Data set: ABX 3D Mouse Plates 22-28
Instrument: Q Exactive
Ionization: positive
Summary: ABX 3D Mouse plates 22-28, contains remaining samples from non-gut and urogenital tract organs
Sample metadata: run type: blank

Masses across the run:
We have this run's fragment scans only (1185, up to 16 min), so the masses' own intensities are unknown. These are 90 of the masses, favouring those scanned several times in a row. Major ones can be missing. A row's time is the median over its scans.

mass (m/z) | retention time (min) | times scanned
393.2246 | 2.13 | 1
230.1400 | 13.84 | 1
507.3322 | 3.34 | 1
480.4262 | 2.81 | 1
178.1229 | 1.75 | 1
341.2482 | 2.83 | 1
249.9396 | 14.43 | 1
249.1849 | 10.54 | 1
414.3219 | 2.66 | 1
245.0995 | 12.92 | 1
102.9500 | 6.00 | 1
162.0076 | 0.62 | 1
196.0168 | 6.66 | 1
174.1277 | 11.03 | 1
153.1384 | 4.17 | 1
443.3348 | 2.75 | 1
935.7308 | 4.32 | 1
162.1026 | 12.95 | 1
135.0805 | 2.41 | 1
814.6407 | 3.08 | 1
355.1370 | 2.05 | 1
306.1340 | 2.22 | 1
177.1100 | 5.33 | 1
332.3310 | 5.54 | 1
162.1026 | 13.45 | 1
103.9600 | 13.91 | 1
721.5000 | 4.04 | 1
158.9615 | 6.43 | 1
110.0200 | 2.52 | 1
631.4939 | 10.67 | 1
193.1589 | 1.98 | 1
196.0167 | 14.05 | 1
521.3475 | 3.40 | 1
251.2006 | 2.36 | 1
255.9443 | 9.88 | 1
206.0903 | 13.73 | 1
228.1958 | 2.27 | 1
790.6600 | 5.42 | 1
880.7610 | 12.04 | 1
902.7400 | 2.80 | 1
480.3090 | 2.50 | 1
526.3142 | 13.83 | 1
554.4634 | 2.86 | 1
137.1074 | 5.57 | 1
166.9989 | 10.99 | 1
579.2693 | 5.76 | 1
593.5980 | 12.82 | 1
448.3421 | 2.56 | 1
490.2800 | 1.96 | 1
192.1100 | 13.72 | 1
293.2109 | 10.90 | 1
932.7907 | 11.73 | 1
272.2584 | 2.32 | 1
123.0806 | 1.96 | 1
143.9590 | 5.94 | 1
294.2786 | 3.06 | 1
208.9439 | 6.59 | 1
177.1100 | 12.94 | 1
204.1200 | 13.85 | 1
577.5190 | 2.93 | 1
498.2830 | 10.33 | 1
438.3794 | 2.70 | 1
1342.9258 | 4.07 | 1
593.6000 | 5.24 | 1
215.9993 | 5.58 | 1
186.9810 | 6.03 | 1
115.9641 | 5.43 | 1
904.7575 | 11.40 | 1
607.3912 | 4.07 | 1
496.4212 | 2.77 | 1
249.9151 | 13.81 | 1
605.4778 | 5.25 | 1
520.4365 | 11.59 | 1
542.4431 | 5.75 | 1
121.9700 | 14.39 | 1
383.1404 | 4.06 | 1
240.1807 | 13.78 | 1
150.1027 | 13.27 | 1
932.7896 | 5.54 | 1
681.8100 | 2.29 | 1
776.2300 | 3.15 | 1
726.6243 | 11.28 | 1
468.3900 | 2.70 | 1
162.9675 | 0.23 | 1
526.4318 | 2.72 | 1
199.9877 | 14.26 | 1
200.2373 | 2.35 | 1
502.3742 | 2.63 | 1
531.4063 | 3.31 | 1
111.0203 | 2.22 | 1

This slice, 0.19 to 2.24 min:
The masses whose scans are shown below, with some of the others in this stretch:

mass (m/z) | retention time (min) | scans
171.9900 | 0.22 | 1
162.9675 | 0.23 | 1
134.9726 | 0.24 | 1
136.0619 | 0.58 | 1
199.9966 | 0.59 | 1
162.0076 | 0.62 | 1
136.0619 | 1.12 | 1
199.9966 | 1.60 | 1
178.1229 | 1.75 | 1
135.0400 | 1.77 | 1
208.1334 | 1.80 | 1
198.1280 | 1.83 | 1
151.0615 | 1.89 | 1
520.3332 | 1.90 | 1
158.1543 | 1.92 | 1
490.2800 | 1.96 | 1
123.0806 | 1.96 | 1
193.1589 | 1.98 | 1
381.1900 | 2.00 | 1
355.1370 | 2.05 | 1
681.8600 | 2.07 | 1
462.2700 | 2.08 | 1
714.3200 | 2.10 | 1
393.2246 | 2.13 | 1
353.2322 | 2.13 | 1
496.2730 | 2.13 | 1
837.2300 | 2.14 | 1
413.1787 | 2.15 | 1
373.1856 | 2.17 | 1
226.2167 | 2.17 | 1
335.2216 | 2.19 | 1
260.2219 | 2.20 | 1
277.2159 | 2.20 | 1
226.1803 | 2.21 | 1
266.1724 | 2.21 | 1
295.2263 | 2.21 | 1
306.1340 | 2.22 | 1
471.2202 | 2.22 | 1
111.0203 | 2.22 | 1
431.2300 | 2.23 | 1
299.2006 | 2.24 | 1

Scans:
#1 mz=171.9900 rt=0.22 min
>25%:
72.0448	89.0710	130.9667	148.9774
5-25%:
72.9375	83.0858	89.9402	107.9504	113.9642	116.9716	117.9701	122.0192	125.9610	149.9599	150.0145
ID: Likely inorganic or metal-containing ion.

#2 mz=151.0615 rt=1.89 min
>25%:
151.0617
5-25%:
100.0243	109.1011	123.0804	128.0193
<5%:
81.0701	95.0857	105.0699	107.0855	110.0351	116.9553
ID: Tentative composition C6H7N4O+. This spectrum alone may not be enough to confirm it.

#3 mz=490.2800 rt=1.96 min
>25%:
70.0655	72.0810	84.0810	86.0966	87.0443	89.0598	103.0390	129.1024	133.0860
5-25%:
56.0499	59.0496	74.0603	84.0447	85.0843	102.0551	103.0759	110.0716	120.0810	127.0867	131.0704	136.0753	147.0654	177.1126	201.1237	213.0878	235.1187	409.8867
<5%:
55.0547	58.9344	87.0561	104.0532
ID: By mass alone: 133.0860 C6H13O3+, 131.0704 C6H11O3+, 129.1024 C6H13N2O+, 127.0867 C6H11N2O+, 120.0810 C8H10N+, 110.0716 C5H8N3+, 103.0759 C5H11O2+, 103.0390 C4H7O3+, 102.0551 C4H8NO2+, 89.0598 C4H9O2+, 87.0443 C4H7O2+, 86.0966 C5H12N+, 84.0810 C5H10N+, 84.0447 C4H6NO+, 74.0603 C3H8NO+, 72.0810 C4H10N+, 70.0655 C4H8N+, 59.0496 C3H7O+, 56.0499 C3H6N+. Possible markers: 133.0860 (polyethylene glycol unit), 120.0810 (phenylalanine immonium), 110.0716 (histidine immonium).

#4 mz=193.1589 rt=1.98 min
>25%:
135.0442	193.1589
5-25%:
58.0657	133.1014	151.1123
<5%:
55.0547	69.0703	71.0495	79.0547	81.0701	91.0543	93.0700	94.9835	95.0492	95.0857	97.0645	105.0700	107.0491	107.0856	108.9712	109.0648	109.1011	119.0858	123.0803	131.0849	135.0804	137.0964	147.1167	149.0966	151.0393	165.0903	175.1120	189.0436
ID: Ion formula C13H21O+; adduct and structure open.

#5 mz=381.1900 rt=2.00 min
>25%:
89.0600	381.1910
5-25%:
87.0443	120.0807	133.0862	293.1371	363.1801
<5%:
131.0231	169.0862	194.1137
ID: Losses from the precursor: H2O to 363.1801. By mass alone: 133.0862 C6H13O3+, 120.0807 C8H10N+, 89.0600 C4H9O2+, 87.0443 C4H7O2+. Possible markers: 133.0862 (polyethylene glycol unit), 120.0807 (phenylalanine immonium), 89.0600 (polyethylene glycol unit).

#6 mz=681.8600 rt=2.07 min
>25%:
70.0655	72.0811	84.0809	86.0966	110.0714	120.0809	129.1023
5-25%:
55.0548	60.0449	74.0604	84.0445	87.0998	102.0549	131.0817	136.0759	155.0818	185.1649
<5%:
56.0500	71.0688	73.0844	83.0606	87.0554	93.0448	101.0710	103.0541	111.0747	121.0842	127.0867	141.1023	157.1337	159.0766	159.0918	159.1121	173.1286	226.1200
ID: By mass alone: 155.0818 C7H11N2O2+, 136.0759 C8H10NO+, 131.0817 C5H11N2O2+, 129.1023 C6H13N2O+, 120.0809 C8H10N+, 110.0714 C5H8N3+, 102.0549 C4H8NO2+, 86.0966 C5H12N+, 84.0809 C5H10N+, 84.0445 C4H6NO+, 74.0604 C3H8NO+, 72.0811 C4H10N+, 70.0655 C4H8N+, 60.0449 C2H6NO+, 55.0548 C4H7+. Possible markers: 120.0809 (phenylalanine immonium), 110.0714 (histidine immonium), 86.0966 (leucine or isoleucine immonium).

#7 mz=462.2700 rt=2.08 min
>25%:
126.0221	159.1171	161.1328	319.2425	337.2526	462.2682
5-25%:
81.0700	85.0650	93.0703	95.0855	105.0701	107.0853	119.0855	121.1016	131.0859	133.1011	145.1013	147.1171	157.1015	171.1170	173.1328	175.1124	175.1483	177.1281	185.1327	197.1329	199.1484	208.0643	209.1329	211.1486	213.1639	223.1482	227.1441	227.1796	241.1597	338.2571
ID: Tentative composition C26H40NO4S+.
Fragment ions:
81.0700 = C6H9+
85.0650 = C5H9O+
93.0703 = C7H9+
95.0855 = C7H11+
105.0701 = C8H9+
107.0853 = C8H11+
119.0855 = C9H11+
121.1016 = C9H13+
126.0221 = C2H8NO3S+
131.0859 = C10H11+
133.1011 = C10H13+
145.1013 = C11H13+
147.1171 = C11H15+
157.1015 = C12H13+
159.1171 = C12H15+
161.1328 = C12H17+
171.1170 = C13H15+
173.1328 = C13H17+
175.1124 = C12H15O+
175.1483 = C13H19+
177.1281 = C12H17O+
185.1327 = C14H17+
197.1329 = C15H17+
199.1484 = C15H19+
208.0643 = C7H14NO4S+
209.1329 = C16H17+
211.1486 = C16H19+
213.1639 = C16H21+
223.1482 = C17H19+
227.1441 = C16H19O+
227.1796 = C17H23+
241.1597 = C17H21O+
319.2425 = C24H31+
337.2526 = C24H33O+
462.2682 = precursor

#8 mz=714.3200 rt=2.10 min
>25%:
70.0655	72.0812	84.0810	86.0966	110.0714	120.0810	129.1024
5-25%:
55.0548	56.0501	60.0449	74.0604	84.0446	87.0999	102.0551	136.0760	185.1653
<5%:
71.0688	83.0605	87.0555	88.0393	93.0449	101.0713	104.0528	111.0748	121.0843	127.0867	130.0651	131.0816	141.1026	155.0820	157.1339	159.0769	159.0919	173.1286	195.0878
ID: By mass alone: 136.0760 C8H10NO+, 129.1024 C6H13N2O+, 120.0810 C8H10N+, 110.0714 C5H8N3+, 102.0551 C4H8NO2+, 86.0966 C5H12N+, 84.0810 C5H10N+, 84.0446 C4H6NO+, 74.0604 C3H8NO+, 72.0812 C4H10N+, 70.0655 C4H8N+, 60.0449 C2H6NO+, 56.0501 C3H6N+, 55.0548 C4H7+. Possible markers: 120.0810 (phenylalanine immonium), 110.0714 (histidine immonium), 86.0966 (leucine or isoleucine immonium).

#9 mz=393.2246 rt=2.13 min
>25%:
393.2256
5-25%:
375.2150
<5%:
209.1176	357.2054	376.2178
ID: [M+Na]+ of C20H34O6; best candidate, uncertain: 6-keto-PGF1a, CCCCCC(O)C=CC1C(O)CC(O)C1CC(=O)CCCCC(=O)O. Class: Fatty Acyls.
Structure candidates for C20H34O6 [M+Na]+, most likely first:
6-keto-PGF1a, CCCCCC(O)C=CC1C(O)CC(O)C1CC(=O)CCCCC(=O)O (65%)
TXB2, CCCCCC(O)C=CC1OC(O)CC(O)C1CC=CCCCC(=O)O (12%)
19R-Hydroxy-PGE1, CC(O)CCCC(O)C=CC1C(O)CC(=O)C1CCCCCCC(=O)O (6%)
something else (17%)
Fragment ions:
209.1176 = C12H17O3+
375.2150 = C20H32NaO5+
393.2256 = precursor

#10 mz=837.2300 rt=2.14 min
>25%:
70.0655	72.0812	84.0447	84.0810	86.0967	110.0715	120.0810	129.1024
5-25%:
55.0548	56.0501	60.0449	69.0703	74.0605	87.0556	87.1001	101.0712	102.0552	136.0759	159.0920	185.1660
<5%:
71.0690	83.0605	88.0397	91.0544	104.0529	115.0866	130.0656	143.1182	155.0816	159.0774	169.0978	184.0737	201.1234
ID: By mass alone: 159.0920 C10H11N2+, 136.0759 C8H10NO+, 129.1024 C6H13N2O+, 120.0810 C8H10N+, 110.0715 C5H8N3+, 102.0552 C4H8NO2+, 101.0712 C4H9N2O+, 87.0556 C3H7N2O+, 86.0967 C5H12N+, 84.0810 C5H10N+, 84.0447 C4H6NO+, 74.0605 C3H8NO+, 72.0812 C4H10N+, 70.0655 C4H8N+, 69.0703 C5H9+, 60.0449 C2H6NO+, 56.0501 C3H6N+, 55.0548 C4H7+. Possible markers: 136.0759 (tyrosine immonium), 120.0810 (phenylalanine immonium), 110.0715 (histidine immonium).

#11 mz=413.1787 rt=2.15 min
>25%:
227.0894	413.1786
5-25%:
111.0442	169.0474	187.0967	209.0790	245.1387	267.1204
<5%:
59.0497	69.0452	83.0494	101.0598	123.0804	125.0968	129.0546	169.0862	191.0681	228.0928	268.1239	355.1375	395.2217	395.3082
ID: Likely formula C18H30O9 ([M+Na]+, ion C18H30NaO9+).
Fragment ions:
83.0494 = C5H7O+
101.0598 = C5H9O2+
111.0442 = C6H7O2+
129.0546 = C6H9O3+
169.0474 = C6H10NaO4+
169.0862 = C9H13O3+
187.0967 = C9H15O4+
209.0790 = C9H14NaO4+
227.0894 = C9H16NaO5+
245.1387 = C12H21O5+
267.1204 = C12H20NaO5+
413.1786 = precursor

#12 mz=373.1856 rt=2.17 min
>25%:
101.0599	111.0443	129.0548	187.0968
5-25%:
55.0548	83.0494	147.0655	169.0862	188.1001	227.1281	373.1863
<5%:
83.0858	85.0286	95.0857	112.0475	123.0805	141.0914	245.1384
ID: Elutes with scan 11, and the two masses fit one molecule, C18H30O9, as [M+Na]+ there and [M+H-H2O]+ here. The ion is then C18H29O8+.
Fragment ions:
55.0548 = C4H7+
83.0494 = C5H7O+
95.0857 = C7H11+
101.0599 = C5H9O2+
111.0443 = C6H7O2+
129.0548 = C6H9O3+
147.0655 = C6H11O4+
169.0862 = C9H13O3+
187.0968 = C9H15O4+
227.1281 = C12H19O4+
373.1863 = precursor

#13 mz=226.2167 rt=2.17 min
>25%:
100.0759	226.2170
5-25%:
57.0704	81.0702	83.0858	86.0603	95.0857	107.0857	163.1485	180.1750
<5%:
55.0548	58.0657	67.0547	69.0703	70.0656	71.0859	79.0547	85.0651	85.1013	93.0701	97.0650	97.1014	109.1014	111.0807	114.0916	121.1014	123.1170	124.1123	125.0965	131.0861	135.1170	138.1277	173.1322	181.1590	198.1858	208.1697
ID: Ion formula C14H28NO+; adduct and structure open.
Fragment ions:
55.0548 = C4H7+
57.0704 = C4H9+
58.0657 = C3H8N+
67.0547 = C5H7+
69.0703 = C5H9+
70.0656 = C4H8N+
71.0859 = C5H11+
79.0547 = C6H7+
81.0702 = C6H9+
83.0858 = C6H11+
85.0651 = C5H9O+
85.1013 = C6H13+
86.0603 = C4H8NO+
93.0701 = C7H9+
95.0857 = C7H11+
97.0650 = C6H9O+
97.1014 = C7H13+
100.0759 = C5H10NO+
107.0857 = C8H11+
109.1014 = C8H13+
111.0807 = C7H11O+
114.0916 = C6H12NO+
121.1014 = C9H13+
123.1170 = C9H15+
124.1123 = C8H14N+
125.0965 = C8H13O+
138.1277 = C9H16N+
163.1485 = C12H19+
180.1750 = C12H22N+
181.1590 = C12H21O+
198.1858 = C12H24NO+
226.2170 = precursor

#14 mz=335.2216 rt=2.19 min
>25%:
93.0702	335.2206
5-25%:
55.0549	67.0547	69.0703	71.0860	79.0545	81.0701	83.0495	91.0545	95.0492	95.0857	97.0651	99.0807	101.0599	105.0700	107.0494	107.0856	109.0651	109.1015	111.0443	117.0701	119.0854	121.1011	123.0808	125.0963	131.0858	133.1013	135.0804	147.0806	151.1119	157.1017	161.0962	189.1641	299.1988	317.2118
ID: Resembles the [M+H-H2O]+ spectrum of FA 18:3;O2 (m/z 293.2111); the precursor differs by +C2H2O. That gives C20H31O4+. The scaffold is a hypothesis.
Fragment ions:
55.0549 = C4H7+
67.0547 = C5H7+
69.0703 = C5H9+
79.0545 = C6H7+
81.0701 = C6H9+
83.0495 = C5H7O+
91.0545 = C7H7+
93.0702 = C7H9+
95.0492 = C6H7O+
95.0857 = C7H11+
97.0651 = C6H9O+
105.0700 = C8H9+
107.0494 = C7H7O+
107.0856 = C8H11+
109.0651 = C7H9O+
109.1015 = C8H13+
111.0443 = C6H7O2+
117.0701 = C9H9+
119.0854 = C9H11+
121.1011 = C9H13+
123.0808 = C8H11O+
125.0963 = C8H13O+
131.0858 = C10H11+
133.1013 = C10H13+
135.0804 = C9H11O+
147.0806 = C10H11O+
151.1119 = C10H15O+
157.1017 = C12H13+
161.0962 = C11H13O+
317.2118 = C20H29O3+
335.2206 = precursor

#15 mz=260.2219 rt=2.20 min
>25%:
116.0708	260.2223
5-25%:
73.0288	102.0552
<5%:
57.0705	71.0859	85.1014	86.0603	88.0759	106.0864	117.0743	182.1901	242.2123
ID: Likely formula C14H29NO3 ([M+H]+, ion C14H30NO3+).
Fragment ions:
57.0705 = C4H9+
73.0288 = C3H5O2+
88.0759 = C4H10NO+
102.0552 = C4H8NO2+
116.0708 = C5H10NO2+
242.2123 = C14H28NO2+
260.2223 = precursor

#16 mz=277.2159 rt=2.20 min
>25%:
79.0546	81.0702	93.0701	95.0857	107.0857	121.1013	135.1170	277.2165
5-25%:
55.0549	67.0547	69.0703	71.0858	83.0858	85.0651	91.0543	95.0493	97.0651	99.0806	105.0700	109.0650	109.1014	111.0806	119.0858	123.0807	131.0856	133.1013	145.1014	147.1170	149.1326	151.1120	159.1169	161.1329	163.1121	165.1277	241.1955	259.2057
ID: Ion formula C18H29O2+; adduct and structure open.
Fragment ions:
55.0549 = C4H7+
67.0547 = C5H7+
69.0703 = C5H9+
71.0858 = C5H11+
79.0546 = C6H7+
81.0702 = C6H9+
83.0858 = C6H11+
85.0651 = C5H9O+
91.0543 = C7H7+
93.0701 = C7H9+
95.0493 = C6H7O+
95.0857 = C7H11+
97.0651 = C6H9O+
99.0806 = C6H11O+
105.0700 = C8H9+
107.0857 = C8H11+
109.0650 = C7H9O+
109.1014 = C8H13+
111.0806 = C7H11O+
119.0858 = C9H11+
121.1013 = C9H13+
123.0807 = C8H11O+
131.0856 = C10H11+
133.1013 = C10H13+
135.1170 = C10H15+
145.1014 = C11H13+
147.1170 = C11H15+
149.1326 = C11H17+
151.1120 = C10H15O+
159.1169 = C12H15+
161.1329 = C12H17+
163.1121 = C11H15O+
165.1277 = C11H17O+
241.1955 = C18H25+
259.2057 = C18H27O+
277.2165 = precursor

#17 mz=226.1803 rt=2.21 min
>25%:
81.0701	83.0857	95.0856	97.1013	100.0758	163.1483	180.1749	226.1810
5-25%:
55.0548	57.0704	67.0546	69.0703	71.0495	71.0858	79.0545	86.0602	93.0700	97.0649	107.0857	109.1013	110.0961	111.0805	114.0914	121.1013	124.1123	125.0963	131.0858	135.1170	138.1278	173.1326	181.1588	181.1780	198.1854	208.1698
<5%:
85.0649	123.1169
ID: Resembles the [M+H-H2O]+ spectrum of FA 13:1;O2 (m/z 227.1642); the precursor differs by +HN -O. That gives C13H24NO2+. Most simply O replaced by NH (such as acid to amide), position undetermined. The scaffold is a hypothesis.
Fragment ions:
55.0548 = C4H7+
57.0704 = C4H9+
67.0546 = C5H7+
69.0703 = C5H9+
71.0495 = C4H7O+
71.0858 = C5H11+
79.0545 = C6H7+
81.0701 = C6H9+
83.0857 = C6H11+
85.0649 = C5H9O+
93.0700 = C7H9+
95.0856 = C7H11+
97.0649 = C6H9O+
97.1013 = C7H13+
100.0758 = C5H10NO+
107.0857 = C8H11+
109.1013 = C8H13+
110.0961 = C7H12N+
111.0805 = C7H11O+
114.0914 = C6H12NO+
121.1013 = C9H13+
123.1169 = C9H15+
124.1123 = C8H14N+
125.0963 = C8H13O+
135.1170 = C10H15+
138.1278 = C9H16N+
163.1483 = C12H19+
180.1749 = C12H22N+
181.1588 = C12H21O+
226.1810 = precursor

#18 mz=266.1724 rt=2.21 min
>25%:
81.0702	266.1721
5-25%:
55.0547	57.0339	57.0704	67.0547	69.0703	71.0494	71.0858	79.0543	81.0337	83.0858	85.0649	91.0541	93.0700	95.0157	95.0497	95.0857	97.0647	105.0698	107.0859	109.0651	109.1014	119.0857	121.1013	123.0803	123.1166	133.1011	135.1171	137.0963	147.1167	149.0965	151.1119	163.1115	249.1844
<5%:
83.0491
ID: By mass alone: 123.1166 C9H15+, 109.1014 C8H13+, 95.0857 C7H11+, 85.0649 C5H9O+, 83.0858 C6H11+, 83.0491 C5H7O+, 81.0702 C6H9+, 71.0858 C5H11+, 71.0494 C4H7O+, 69.0703 C5H9+, 67.0547 C5H7+, 57.0704 C4H9+, 57.0339 C3H5O+, 55.0547 C4H7+.

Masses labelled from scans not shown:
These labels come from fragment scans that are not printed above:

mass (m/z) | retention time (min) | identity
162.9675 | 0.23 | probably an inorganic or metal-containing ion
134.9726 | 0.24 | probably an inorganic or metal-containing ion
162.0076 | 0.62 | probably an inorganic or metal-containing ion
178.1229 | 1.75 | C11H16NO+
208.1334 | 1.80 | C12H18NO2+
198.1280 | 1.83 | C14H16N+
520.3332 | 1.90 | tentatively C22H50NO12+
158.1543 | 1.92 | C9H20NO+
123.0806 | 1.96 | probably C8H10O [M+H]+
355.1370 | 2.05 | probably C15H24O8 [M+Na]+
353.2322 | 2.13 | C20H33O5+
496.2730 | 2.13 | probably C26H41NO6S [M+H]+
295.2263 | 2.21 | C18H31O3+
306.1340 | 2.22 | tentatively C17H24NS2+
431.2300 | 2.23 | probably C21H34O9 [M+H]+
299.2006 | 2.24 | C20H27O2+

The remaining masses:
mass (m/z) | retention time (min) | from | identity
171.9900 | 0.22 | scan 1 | probably an inorganic or metal-containing ion
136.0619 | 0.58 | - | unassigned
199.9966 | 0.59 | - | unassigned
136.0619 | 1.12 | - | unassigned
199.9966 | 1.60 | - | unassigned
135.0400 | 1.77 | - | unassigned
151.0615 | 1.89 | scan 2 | tentatively C6H7N4O+
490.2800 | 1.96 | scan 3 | unassigned
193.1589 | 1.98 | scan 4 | probably C13H21O+
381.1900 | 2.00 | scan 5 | unassigned
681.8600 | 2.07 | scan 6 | unassigned
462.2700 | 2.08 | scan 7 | tentatively C26H40NO4S+
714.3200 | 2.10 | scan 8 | unassigned
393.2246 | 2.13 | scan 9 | tentatively 6-keto-PGF1a, C20H34O6 [M+Na]+
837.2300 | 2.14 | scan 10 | unassigned
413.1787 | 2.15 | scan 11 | probably C18H30O9 [M+Na]+
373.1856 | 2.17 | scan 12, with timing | probably [M+H-H2O]+ of the molecule that gives 413.1787 (C18H30O9)
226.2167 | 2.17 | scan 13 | C14H28NO+
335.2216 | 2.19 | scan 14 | C20H31O4+
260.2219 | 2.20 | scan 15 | probably C14H29NO3 [M+H]+
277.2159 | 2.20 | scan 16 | C18H29O2+
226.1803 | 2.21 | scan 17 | C13H24NO2+
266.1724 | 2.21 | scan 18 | unassigned
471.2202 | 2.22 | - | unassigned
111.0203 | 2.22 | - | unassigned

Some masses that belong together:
- At 2.15 min, 2 masses probably come from one molecule, C18H30O9: 413.1787 [M+Na]+ and 373.1856 [M+H-H2O]+.